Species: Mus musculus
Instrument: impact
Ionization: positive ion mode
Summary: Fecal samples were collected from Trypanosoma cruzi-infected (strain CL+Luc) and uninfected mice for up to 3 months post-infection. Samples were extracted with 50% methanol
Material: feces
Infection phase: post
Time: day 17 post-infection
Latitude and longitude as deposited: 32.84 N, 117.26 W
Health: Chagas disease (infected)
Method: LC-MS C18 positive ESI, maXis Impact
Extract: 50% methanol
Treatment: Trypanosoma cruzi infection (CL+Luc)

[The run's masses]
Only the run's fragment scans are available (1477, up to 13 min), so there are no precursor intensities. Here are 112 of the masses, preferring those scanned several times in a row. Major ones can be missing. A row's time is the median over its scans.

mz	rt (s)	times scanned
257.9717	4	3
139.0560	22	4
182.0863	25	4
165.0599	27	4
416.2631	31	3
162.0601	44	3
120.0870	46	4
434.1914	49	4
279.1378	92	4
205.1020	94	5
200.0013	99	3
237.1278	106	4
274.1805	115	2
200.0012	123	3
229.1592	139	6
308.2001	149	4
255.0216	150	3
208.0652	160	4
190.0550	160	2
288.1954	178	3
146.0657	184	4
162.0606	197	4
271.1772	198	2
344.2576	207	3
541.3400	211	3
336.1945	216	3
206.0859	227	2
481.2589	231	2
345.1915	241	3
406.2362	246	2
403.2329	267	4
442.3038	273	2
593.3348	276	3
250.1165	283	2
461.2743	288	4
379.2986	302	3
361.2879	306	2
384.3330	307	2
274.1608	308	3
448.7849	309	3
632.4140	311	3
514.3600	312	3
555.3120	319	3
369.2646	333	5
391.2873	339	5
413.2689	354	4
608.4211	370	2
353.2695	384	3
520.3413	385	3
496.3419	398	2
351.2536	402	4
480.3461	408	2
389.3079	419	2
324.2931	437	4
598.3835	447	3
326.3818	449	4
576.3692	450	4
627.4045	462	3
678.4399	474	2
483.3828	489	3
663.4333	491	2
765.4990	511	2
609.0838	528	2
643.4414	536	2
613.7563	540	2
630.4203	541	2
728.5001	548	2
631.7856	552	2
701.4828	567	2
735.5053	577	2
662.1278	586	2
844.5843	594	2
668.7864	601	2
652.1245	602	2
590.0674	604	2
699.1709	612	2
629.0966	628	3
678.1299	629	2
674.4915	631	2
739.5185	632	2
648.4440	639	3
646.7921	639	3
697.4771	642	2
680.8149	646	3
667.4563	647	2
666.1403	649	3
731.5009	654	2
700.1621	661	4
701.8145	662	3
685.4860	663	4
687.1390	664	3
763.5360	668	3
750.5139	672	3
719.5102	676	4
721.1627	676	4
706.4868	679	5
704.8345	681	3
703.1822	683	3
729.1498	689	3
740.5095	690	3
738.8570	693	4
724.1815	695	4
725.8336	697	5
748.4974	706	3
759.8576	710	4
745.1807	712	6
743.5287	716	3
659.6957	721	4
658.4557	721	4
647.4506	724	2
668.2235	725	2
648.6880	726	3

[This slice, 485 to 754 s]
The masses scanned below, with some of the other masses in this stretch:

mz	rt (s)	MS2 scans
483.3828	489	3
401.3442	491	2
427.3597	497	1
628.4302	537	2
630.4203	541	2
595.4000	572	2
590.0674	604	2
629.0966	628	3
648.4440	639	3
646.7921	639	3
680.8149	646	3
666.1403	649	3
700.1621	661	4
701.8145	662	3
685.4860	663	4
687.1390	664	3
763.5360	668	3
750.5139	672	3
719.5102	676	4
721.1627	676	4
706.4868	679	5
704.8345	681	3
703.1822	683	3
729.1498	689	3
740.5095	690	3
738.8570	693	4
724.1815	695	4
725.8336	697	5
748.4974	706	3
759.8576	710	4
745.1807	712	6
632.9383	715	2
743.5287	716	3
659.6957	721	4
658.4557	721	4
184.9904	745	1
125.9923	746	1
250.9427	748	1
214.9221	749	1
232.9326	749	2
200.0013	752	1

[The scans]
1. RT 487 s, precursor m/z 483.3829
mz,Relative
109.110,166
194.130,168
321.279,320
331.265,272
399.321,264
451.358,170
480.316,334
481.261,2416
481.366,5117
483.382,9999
Ion formula probably C30H52NaO3+. A better scan would help confirm this.

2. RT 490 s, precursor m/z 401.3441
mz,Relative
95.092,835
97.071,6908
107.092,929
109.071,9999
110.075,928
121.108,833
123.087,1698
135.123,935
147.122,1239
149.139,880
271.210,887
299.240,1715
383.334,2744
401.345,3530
Likely formula C27H44O2 ([M+H]+, ion C27H45O2+). Much of the strong signal is not assigned to this ion.

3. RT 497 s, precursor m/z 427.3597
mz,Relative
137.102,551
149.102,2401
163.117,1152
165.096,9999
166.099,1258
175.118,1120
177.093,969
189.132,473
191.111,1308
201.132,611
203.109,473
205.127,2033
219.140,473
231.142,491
The ion is C29H47O2+. A better scan would help confirm this. Much of the strong signal is not assigned to this ion.

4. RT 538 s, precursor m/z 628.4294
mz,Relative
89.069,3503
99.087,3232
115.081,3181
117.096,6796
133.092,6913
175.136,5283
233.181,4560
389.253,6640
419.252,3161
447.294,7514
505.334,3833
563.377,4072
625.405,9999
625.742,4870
Likely siloxane background ion. A better scan would help confirm this.

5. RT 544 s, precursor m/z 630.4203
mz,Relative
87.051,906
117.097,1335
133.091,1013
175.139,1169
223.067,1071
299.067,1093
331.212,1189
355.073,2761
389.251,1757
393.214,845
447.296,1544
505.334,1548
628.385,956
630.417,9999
Likely siloxane background ion. A better scan would help confirm this.

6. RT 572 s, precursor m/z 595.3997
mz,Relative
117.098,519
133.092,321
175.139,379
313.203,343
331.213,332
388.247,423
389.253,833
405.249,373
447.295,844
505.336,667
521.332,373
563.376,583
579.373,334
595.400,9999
Mass differences fit CH4O to 563.376. Formula: undetermined. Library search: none.

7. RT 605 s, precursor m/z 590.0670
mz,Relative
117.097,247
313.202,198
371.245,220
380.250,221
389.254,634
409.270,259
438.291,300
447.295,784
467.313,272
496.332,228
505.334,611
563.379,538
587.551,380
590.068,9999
Likely inorganic or metal-containing ion. A better scan would help confirm this.

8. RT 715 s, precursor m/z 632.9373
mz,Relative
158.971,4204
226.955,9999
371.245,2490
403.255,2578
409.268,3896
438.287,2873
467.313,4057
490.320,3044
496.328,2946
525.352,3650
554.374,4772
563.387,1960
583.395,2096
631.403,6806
Likely inorganic or metal-containing ion. A better scan would help confirm this.

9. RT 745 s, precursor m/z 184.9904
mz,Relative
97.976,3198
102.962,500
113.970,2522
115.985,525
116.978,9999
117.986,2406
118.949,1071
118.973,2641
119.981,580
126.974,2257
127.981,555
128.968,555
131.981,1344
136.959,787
Likely inorganic or metal-containing ion.

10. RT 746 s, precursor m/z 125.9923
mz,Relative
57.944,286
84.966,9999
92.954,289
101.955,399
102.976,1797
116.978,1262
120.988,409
Likely inorganic or metal-containing ion.

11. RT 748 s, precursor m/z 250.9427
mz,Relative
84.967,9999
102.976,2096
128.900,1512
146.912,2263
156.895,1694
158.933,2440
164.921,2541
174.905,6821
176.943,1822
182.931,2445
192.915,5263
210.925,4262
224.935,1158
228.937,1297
Likely inorganic or metal-containing ion.

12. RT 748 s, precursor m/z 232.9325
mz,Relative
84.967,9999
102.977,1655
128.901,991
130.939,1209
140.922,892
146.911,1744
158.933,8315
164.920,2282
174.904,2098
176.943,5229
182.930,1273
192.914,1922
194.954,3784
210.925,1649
Likely inorganic or metal-containing ion.

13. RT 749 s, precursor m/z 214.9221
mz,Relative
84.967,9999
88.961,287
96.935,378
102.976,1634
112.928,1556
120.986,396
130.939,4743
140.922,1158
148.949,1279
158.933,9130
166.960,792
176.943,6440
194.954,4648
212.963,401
Likely inorganic or metal-containing ion.

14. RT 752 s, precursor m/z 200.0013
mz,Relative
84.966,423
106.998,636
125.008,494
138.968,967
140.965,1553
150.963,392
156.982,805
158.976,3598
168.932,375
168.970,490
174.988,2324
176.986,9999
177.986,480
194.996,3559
Likely inorganic or metal-containing ion.

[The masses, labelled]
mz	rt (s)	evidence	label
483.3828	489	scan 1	tentatively C30H52NaO3+
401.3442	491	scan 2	probably C27H44O2 [M+H]+ (the spectrum may be mixed)
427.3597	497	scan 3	probably C29H47O2+ (the spectrum may be mixed)
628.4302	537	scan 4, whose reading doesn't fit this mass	unknown
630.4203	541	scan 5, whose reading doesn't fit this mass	unknown
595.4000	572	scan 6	unknown
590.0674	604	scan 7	probably an inorganic or metal-containing ion
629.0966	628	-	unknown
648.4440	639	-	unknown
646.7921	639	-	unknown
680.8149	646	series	likely an ethoxylated polymer, in a series 44.026 Da apart in neutral mass
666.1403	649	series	likely an ethoxylated polymer, in a series 44.026 Da apart in neutral mass
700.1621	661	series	likely an ethoxylated polymer, in a series 44.026 Da apart in neutral mass
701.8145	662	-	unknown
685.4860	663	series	likely an ethoxylated polymer, in a series 44.026 Da apart in neutral mass
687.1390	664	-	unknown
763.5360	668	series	likely an ethoxylated polymer, in a series 44.026 Da apart in neutral mass
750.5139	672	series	likely an ethoxylated polymer, in a series 44.026 Da apart in neutral mass
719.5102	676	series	likely an ethoxylated polymer, in a series 44.026 Da apart in neutral mass
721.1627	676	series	likely an ethoxylated polymer, in a series 44.026 Da apart in neutral mass
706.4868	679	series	likely an ethoxylated polymer, in a series 44.026 Da apart in neutral mass
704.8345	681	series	likely an ethoxylated polymer, in a series 44.026 Da apart in neutral mass
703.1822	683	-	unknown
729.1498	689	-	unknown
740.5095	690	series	likely an ethoxylated polymer, in a series 44.026 Da apart in neutral mass
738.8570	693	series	likely an ethoxylated polymer, in a series 44.026 Da apart in neutral mass
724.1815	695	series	likely an ethoxylated polymer, in a series 44.026 Da apart in neutral mass
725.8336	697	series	likely an ethoxylated polymer, in a series 44.026 Da apart in neutral mass
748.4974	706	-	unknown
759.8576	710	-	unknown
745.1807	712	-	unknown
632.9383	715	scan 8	probably an inorganic or metal-containing ion
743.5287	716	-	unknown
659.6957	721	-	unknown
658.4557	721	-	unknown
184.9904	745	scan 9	probably an inorganic or metal-containing ion
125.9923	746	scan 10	probably an inorganic or metal-containing ion
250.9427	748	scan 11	probably an inorganic or metal-containing ion
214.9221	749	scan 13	probably an inorganic or metal-containing ion
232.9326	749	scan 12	probably an inorganic or metal-containing ion
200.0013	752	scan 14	probably an inorganic or metal-containing ion